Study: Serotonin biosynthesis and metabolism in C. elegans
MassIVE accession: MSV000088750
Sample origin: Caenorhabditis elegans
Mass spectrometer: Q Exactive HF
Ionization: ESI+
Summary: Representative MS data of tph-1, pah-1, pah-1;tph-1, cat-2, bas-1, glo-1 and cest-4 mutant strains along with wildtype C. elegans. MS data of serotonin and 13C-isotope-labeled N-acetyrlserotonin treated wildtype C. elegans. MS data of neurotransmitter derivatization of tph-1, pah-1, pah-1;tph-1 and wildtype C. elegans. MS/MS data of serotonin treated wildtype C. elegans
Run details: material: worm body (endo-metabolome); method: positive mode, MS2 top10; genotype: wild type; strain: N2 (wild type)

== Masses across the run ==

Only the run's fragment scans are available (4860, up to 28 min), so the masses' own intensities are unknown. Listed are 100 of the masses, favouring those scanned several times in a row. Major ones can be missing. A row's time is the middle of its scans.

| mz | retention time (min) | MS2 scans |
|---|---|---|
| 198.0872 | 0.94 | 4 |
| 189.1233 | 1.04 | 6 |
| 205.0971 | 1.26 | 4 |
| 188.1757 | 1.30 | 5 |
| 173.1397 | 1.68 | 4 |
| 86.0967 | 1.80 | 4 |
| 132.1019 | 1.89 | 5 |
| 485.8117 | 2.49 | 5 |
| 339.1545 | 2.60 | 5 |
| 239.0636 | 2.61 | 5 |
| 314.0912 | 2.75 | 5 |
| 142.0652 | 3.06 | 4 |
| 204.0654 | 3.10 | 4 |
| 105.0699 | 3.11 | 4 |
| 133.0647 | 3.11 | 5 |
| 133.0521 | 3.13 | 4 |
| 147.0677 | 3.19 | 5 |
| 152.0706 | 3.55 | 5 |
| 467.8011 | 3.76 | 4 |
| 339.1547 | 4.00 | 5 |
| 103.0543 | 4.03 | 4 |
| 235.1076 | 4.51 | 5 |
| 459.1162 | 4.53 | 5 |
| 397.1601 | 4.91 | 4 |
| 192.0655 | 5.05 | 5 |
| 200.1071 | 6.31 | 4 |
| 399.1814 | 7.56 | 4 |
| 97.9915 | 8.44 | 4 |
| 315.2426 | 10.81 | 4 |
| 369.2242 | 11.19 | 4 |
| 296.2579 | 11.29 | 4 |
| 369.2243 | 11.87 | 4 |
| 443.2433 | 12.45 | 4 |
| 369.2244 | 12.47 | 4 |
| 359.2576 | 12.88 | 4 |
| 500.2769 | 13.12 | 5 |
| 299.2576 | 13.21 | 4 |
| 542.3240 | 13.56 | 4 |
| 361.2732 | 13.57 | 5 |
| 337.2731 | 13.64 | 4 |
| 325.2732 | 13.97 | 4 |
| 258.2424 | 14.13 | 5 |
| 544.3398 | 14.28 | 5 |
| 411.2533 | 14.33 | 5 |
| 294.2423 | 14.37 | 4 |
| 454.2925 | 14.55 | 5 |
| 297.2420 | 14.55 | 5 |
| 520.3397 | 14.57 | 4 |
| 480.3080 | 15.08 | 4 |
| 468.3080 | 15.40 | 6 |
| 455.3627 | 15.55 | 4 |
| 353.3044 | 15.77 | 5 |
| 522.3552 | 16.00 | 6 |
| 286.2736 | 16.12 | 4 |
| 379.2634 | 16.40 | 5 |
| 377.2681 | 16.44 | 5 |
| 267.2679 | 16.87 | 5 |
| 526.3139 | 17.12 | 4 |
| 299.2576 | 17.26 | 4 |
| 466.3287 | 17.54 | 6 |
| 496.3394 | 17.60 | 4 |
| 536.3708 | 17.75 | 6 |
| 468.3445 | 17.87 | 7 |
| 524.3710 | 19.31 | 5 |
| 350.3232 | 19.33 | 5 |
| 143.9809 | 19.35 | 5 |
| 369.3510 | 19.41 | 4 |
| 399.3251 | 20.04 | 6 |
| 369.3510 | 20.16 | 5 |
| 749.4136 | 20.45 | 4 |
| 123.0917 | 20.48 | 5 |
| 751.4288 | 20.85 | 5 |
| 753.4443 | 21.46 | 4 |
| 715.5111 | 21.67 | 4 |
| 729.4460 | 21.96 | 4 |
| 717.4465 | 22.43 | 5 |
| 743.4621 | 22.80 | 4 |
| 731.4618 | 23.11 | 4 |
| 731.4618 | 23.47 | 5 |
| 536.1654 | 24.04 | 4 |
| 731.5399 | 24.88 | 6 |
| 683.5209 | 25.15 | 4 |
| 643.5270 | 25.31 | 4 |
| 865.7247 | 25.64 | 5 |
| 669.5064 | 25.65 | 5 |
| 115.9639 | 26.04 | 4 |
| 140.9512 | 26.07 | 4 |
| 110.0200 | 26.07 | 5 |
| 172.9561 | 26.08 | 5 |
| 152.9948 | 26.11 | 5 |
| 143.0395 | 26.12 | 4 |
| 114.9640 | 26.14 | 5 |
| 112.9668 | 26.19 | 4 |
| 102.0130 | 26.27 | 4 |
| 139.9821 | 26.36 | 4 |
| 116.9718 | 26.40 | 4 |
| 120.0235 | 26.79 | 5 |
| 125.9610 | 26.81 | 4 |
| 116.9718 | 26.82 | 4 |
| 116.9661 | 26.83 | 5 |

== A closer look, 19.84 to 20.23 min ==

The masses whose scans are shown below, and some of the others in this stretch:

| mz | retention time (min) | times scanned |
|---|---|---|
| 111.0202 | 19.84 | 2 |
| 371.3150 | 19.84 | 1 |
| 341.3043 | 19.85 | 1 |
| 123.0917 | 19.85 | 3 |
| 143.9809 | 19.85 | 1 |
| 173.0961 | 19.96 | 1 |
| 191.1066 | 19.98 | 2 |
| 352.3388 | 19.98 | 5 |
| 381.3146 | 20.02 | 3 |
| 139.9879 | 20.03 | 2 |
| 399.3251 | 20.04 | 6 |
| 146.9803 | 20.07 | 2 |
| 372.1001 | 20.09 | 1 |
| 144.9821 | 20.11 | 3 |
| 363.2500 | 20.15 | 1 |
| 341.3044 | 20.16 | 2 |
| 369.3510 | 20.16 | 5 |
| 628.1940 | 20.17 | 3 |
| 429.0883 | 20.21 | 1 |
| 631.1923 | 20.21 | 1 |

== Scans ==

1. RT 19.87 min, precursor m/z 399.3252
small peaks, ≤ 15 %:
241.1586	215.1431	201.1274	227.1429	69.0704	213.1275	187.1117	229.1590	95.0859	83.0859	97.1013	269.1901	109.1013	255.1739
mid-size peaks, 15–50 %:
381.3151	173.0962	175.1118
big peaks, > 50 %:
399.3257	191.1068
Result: Likely formula C27H42O2 ([M+H]+, ion C27H43O2+). Likely class: Steroids and steroid derivatives.
Annotated peaks: 69.0704 C5H9+; 83.0859 C6H11+; 95.0859 C7H11+; 97.1013 C7H13+; 173.0962 C12H13O+; 175.1118 C12H15O+; 187.1117 C13H15O+; 191.1068 C12H15O2+; 201.1274 C14H17O+ (C13H26O lost); 213.1275 C15H17O+ (C12H26O lost); 215.1431 C15H19O+ (C12H24O lost); 227.1429 C16H19O+ (C11H24O lost); 229.1590 C16H21O+ (C11H22O lost); 241.1586 C17H21O+ (C10H22O lost); 381.3151 C27H41O+ (H2O lost); 399.3257 C27H43O2+ precursor
Possible structures for C27H42O2 [M+H]+ (probability): CC(C)CCCC(C)C1CCC2C3=C(CCC21C)C1(C)CCC(O)CC1=CC3=O 0.44; CC1=C(C=CC2=CCCC3(C)C2CCC3C(C)CCCC(C)C)CC(O)CC1=O 0.06; not listed 0.50

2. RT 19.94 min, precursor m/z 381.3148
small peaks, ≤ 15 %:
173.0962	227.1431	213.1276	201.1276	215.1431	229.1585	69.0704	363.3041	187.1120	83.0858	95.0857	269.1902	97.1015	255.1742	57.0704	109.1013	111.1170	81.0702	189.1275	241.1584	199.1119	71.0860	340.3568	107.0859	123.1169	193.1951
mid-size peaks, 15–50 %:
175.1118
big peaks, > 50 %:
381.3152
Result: Comes out with scan 1, and together they fit one molecule, C27H42O2, as [M+H]+ there and [M+H-H2O]+ here. That would make the ion C27H41O+.
Annotated peaks: 57.0704 C4H9+; 69.0704 C5H9+; 71.0860 C5H11+; 81.0702 C6H9+; 83.0858 C6H11+; 95.0857 C7H11+; 97.1015 C7H13+; 107.0859 C8H11+; 109.1013 C8H13+; 111.1170 C8H15+; 123.1169 C9H15+; 173.0962 C12H13O+; 175.1118 C12H15O+; 187.1120 C13H15O+ (C14H26 lost); 189.1275 C13H17O+ (C14H24 lost); 193.1951 C14H25+ (C13H16O lost); 199.1119 C14H15O+ (C13H26 lost); 201.1276 C14H17O+ (C13H24 lost); 213.1276 C15H17O+ (C12H24 lost); 215.1431 C15H19O+ (C12H22 lost); 227.1431 C16H19O+ (C11H22 lost); 229.1585 C16H21O+ (C11H20 lost); 241.1584 C17H21O+ (C10H20 lost); 255.1742 C18H23O+ (C9H18 lost); 269.1902 C19H25O+ (C8H16 lost); 363.3041 C27H39+ (H2O lost); 381.3152 C27H41O+ precursor

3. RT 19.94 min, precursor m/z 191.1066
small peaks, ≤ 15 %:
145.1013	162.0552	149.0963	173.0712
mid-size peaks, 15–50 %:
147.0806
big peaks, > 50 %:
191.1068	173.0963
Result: Ion formula C12H15O2+; adduct and structure open.
Annotated peaks: 145.1013 C11H13+ (CH2O2 lost); 147.0806 C10H11O+ (C2H4O lost); 173.0963 C12H13O+ (H2O lost); 191.1068 C12H15O2+ precursor

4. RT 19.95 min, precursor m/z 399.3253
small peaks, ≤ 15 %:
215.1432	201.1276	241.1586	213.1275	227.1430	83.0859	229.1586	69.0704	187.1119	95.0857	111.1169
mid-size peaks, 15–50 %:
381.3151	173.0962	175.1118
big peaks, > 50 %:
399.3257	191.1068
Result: Likely formula C27H42O2 ([M+H]+, ion C27H43O2+). Likely class: Steroids and steroid derivatives.
Annotated peaks: 83.0859 C6H11+; 173.0962 C12H13O+; 175.1118 C12H15O+; 191.1068 C12H15O2+; 201.1276 C14H17O+ (C13H26O lost); 213.1275 C15H17O+ (C12H26O lost); 215.1432 C15H19O+ (C12H24O lost); 227.1430 C16H19O+ (C11H24O lost); 241.1586 C17H21O+ (C10H22O lost); 381.3151 C27H41O+ (H2O lost); 399.3257 C27H43O2+ precursor
Possible structures for C27H42O2 [M+H]+ (probability): CC(C)CCCC(C)C1CCC2C3=C(CCC21C)C1(C)CCC(O)CC1=CC3=O 0.44; CC1=C(C=CC2=CCCC3(C)C2CCC3C(C)CCCC(C)C)CC(O)CC1=O 0.06; not listed 0.50

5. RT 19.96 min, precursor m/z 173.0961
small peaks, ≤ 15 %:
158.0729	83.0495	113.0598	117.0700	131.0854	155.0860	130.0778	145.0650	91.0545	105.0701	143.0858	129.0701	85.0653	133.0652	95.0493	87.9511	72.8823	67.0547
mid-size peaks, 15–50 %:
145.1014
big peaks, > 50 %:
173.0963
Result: Ion formula C12H13O+; adduct and structure open.
Annotated peaks: 83.0495 C5H7O+ (C7H6 lost); 85.0653 C5H9O+ (C7H4 lost); 91.0545 C7H7+ (C5H6O lost); 95.0493 C6H7O+ (C6H6 lost); 105.0701 C8H9+ (C4H4O lost); 117.0700 C9H9+ (C3H4O lost); 129.0701 C10H9+ (C2H4O lost); 130.0778 C10H10+•; 131.0854 C10H11+ (C2H2O lost); 133.0652 C9H9O+ (C3H4 lost); 143.0858 C11H11+ (CH2O lost); 145.0650 C10H9O+ (C2H4 lost); 145.1014 C11H13+ (CO lost); 155.0860 C12H11+ (H2O lost); 158.0729 C11H10O+•; 173.0963 C12H13O+ precursor

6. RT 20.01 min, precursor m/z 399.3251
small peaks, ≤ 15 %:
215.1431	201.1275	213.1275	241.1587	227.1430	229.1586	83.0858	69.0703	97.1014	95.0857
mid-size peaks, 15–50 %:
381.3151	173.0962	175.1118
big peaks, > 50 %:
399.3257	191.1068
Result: Likely formula C27H42O2 ([M+H]+, ion C27H43O2+). Likely class: Steroids and steroid derivatives.
Annotated peaks: 83.0858 C6H11+; 173.0962 C12H13O+; 175.1118 C12H15O+; 191.1068 C12H15O2+; 201.1275 C14H17O+ (C13H26O lost); 213.1275 C15H17O+ (C12H26O lost); 215.1431 C15H19O+ (C12H24O lost); 227.1430 C16H19O+ (C11H24O lost); 229.1586 C16H21O+ (C11H22O lost); 241.1587 C17H21O+ (C10H22O lost); 381.3151 C27H41O+ (H2O lost); 399.3257 C27H43O2+ precursor
Possible structures for C27H42O2 [M+H]+ (probability): CC(C)CCCC(C)C1CCC2C3=C(CCC21C)C1(C)CCC(O)CC1=CC3=O 0.44; CC1=C(C=CC2=CCCC3(C)C2CCC3C(C)CCCC(C)C)CC(O)CC1=O 0.06; not listed 0.50

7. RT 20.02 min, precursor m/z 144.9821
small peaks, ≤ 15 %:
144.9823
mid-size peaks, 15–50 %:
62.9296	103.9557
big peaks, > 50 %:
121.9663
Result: Reads as inorganic or metal-containing ion.

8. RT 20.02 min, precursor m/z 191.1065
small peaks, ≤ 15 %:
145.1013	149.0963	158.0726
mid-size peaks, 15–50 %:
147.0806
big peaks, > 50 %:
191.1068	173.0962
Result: Ion formula C12H15O2+; adduct and structure open.
Annotated peaks: 145.1013 C11H13+ (CH2O2 lost); 147.0806 C10H11O+ (C2H4O lost); 149.0963 C10H13O+ (C2H2O lost); 173.0962 C12H13O+ (H2O lost); 191.1068 C12H15O2+ precursor

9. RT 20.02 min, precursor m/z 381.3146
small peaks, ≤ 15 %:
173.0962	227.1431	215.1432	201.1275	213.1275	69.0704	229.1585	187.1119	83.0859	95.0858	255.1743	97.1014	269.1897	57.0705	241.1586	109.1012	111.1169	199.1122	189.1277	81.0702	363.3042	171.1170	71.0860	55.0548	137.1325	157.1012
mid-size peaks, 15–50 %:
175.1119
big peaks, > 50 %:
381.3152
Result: Elutes with scan 1, and together they fit one molecule, C27H42O2, as [M+H]+ there and [M+H-H2O]+ here. The ion is then C27H41O+.
Annotated peaks: 57.0705 C4H9+; 69.0704 C5H9+; 71.0860 C5H11+; 81.0702 C6H9+; 83.0859 C6H11+; 95.0858 C7H11+; 97.1014 C7H13+; 109.1012 C8H13+; 111.1169 C8H15+; 171.1170 C13H15+; 173.0962 C12H13O+; 175.1119 C12H15O+; 187.1119 C13H15O+ (C14H26 lost); 189.1277 C13H17O+ (C14H24 lost); 199.1122 C14H15O+ (C13H26 lost); 201.1275 C14H17O+ (C13H24 lost); 213.1275 C15H17O+ (C12H24 lost); 215.1432 C15H19O+ (C12H22 lost); 227.1431 C16H19O+ (C11H22 lost); 229.1585 C16H21O+ (C11H20 lost); 241.1586 C17H21O+ (C10H20 lost); 255.1743 C18H23O+ (C9H18 lost); 269.1897 C19H25O+ (C8H16 lost); 363.3042 C27H39+ (H2O lost); 381.3152 C27H41O+ precursor

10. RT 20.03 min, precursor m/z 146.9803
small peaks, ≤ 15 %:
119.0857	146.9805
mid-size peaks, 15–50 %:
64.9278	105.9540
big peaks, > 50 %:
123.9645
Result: Probably not a sample metabolite as such: magnesium adduct ion, MgC2H4N2O2Cl+.

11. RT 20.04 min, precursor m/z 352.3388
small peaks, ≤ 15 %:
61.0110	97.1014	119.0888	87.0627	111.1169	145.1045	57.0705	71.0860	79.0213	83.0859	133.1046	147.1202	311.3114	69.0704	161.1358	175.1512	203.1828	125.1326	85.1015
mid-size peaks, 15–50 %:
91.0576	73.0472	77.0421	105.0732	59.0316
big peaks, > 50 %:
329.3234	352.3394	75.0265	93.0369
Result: Low-mass fragments fit 111.1169 C8H15+, 97.1014 C7H13+, 83.0859 C6H11+, 71.0860 C5H11+, 57.0705 C4H9+. Formula: undetermined. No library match.

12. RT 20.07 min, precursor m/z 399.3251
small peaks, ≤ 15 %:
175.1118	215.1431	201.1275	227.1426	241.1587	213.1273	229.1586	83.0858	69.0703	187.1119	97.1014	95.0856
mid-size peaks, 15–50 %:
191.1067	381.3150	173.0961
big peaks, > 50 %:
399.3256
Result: Likely formula C27H42O2 ([M+H]+, ion C27H43O2+). Likely class: Steroids and steroid derivatives.
Annotated peaks: 69.0703 C5H9+; 83.0858 C6H11+; 173.0961 C12H13O+; 175.1118 C12H15O+; 187.1119 C13H15O+; 191.1067 C12H15O2+; 201.1275 C14H17O+ (C13H26O lost); 213.1273 C15H17O+ (C12H26O lost); 215.1431 C15H19O+ (C12H24O lost); 227.1426 C16H19O+ (C11H24O lost); 229.1586 C16H21O+ (C11H22O lost); 241.1587 C17H21O+ (C10H22O lost); 381.3150 C27H41O+ (H2O lost); 399.3256 C27H43O2+ precursor
Possible structures for C27H42O2 [M+H]+ (probability): CC(C)CCCC(C)C1CCC2C3=C(CCC21C)C1(C)CCC(O)CC1=CC3=O 0.44; CC1=C(C=CC2=CCCC3(C)C2CCC3C(C)CCCC(C)C)CC(O)CC1=O 0.06; not listed 0.50

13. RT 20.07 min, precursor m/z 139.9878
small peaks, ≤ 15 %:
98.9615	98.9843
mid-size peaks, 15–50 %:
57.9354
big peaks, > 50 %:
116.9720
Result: Probably not a sample metabolite as such: nickel adduct ion, NiC4H6N2+.

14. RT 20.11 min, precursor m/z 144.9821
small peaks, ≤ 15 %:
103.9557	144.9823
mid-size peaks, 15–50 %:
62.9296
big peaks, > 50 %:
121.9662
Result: Reads as inorganic or metal-containing ion.

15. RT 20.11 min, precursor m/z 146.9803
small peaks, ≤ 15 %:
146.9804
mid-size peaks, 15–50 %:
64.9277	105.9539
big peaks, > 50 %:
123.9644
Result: Probably not a sample metabolite as such: magnesium adduct ion, MgC2H4N2O2Cl+.

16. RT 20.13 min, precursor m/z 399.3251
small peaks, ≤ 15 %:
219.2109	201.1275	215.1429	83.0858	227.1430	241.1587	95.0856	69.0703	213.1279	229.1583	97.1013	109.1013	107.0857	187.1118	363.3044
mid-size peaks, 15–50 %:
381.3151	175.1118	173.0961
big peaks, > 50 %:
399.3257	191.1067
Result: Likely formula C27H42O2 ([M+H]+, ion C27H43O2+). Likely class: Steroids and steroid derivatives.
Annotated peaks: 69.0703 C5H9+; 83.0858 C6H11+; 95.0856 C7H11+; 97.1013 C7H13+; 173.0961 C12H13O+; 175.1118 C12H15O+; 191.1067 C12H15O2+; 201.1275 C14H17O+ (C13H26O lost); 213.1279 C15H17O+ (C12H26O lost); 215.1429 C15H19O+ (C12H24O lost); 219.2109 C16H27+ (C11H16O2 lost); 227.1430 C16H19O+ (C11H24O lost); 229.1583 C16H21O+ (C11H22O lost); 241.1587 C17H21O+ (C10H22O lost); 381.3151 C27H41O+ (H2O lost); 399.3257 C27H43O2+ precursor
Possible structures for C27H42O2 [M+H]+ (probability): CC(C)CCCC(C)C1CCC2C3=C(CCC21C)C1(C)CCC(O)CC1=CC3=O 0.44; CC1=C(C=CC2=CCCC3(C)C2CCC3C(C)CCCC(C)C)CC(O)CC1=O 0.06; not listed 0.50

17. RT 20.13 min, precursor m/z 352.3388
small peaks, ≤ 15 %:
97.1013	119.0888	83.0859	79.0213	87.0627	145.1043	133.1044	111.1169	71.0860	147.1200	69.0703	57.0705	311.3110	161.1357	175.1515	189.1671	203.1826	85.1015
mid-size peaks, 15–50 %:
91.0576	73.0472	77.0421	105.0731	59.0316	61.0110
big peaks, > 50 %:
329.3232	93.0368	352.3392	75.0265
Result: Low-mass fragments fit 111.1169 C8H15+, 97.1013 C7H13+, 83.0859 C6H11+, 71.0860 C5H11+, 69.0703 C5H9+, 57.0705 C4H9+. Formula: undetermined. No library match.

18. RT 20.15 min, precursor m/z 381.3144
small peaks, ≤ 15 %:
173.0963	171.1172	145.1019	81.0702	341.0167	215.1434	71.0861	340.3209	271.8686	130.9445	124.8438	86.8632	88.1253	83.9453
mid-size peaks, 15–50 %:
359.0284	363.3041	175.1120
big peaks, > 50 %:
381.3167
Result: This mass peaks at the same time as that of scan 1, and the two masses fit one molecule, C27H42O2, as [M+H]+ there and [M+H-H2O]+ here. So this ion is probably C27H41O+.
Annotated peaks: 71.0861 C5H11+; 81.0702 C6H9+; 145.1019 C11H13+; 171.1172 C13H15+; 173.0963 C12H13O+; 175.1120 C12H15O+; 215.1434 C15H19O+ (C12H22 lost); 363.3041 C27H39+ (H2O lost); 381.3167 C27H41O+ precursor
Possible structures (probability): CC(C)CCCC(C)C1CCC2C3=C(CCC21C)C1(C)CCC(O)CC1=CC3=O as [M+H-H2O]+ 0.21; CC(C)CCCC(C)C1CCC2C3=CC=C4C=C(O)CCC4(C)C3=CCC21C as [M+H]+ 0.11; 5alpha,8alpha-epidioxycholest-6-en-3beta-ol, CC(C)CCCC(C)C1CCC2C1(C)CCC1C23C=CC2(CC(O)CCC12C)OO3 as [M+H-2H2O]+ 0.03; not listed 0.65

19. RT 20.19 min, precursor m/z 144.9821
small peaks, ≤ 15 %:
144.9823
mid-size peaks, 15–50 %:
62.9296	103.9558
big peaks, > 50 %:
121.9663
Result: Reads as inorganic or metal-containing ion.

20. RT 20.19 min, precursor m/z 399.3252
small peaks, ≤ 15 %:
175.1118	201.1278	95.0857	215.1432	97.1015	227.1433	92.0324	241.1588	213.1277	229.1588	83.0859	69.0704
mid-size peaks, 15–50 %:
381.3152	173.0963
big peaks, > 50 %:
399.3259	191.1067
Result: Ion formula C27H43O2+; adduct and structure open. Likely class: Steroids and steroid derivatives.
Annotated peaks: 95.0857 C7H11+; 97.1015 C7H13+; 173.0963 C12H13O+; 175.1118 C12H15O+; 191.1067 C12H15O2+; 201.1278 C14H17O+ (C13H26O lost); 213.1277 C15H17O+ (C12H26O lost); 215.1432 C15H19O+ (C12H24O lost); 227.1433 C16H19O+ (C11H24O lost); 229.1588 C16H21O+ (C11H22O lost); 241.1588 C17H21O+ (C10H22O lost); 381.3152 C27H41O+ (H2O lost); 399.3259 C27H43O2+ precursor

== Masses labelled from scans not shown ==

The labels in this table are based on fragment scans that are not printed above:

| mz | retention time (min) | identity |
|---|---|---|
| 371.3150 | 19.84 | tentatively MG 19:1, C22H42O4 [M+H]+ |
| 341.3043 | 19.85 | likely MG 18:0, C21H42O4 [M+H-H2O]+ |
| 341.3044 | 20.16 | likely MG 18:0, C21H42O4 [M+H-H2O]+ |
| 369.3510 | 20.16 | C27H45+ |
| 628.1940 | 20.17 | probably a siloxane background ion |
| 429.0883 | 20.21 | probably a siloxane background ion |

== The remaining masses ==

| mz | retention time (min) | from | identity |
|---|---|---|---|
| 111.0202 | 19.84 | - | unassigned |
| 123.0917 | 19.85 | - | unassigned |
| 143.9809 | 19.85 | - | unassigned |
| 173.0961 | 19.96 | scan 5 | C12H13O+ |
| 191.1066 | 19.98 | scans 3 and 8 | C12H15O2+ |
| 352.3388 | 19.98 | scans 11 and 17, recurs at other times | unassigned (perhaps background, or a peak's tail) |
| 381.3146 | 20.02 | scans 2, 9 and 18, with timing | probably [M+H-H2O]+ of the molecule that gives 399.3251 (C27H42O2) |
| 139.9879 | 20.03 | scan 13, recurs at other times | probably a nickel adduct ion (perhaps background, or a peak's tail) |
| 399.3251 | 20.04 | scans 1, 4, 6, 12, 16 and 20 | probably C27H42O2 [M+H]+ |
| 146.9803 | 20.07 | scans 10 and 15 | probably a magnesium adduct ion |
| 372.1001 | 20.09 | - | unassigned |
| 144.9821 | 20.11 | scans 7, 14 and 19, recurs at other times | probably an inorganic or metal-containing ion (perhaps background, or a peak's tail) |
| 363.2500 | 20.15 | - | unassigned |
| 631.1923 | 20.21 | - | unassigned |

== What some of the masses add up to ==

- At 20.04 min, 2 masses probably come from one molecule, C27H42O2: 399.3251 [M+H]+ and 381.3146 [M+H-H2O]+.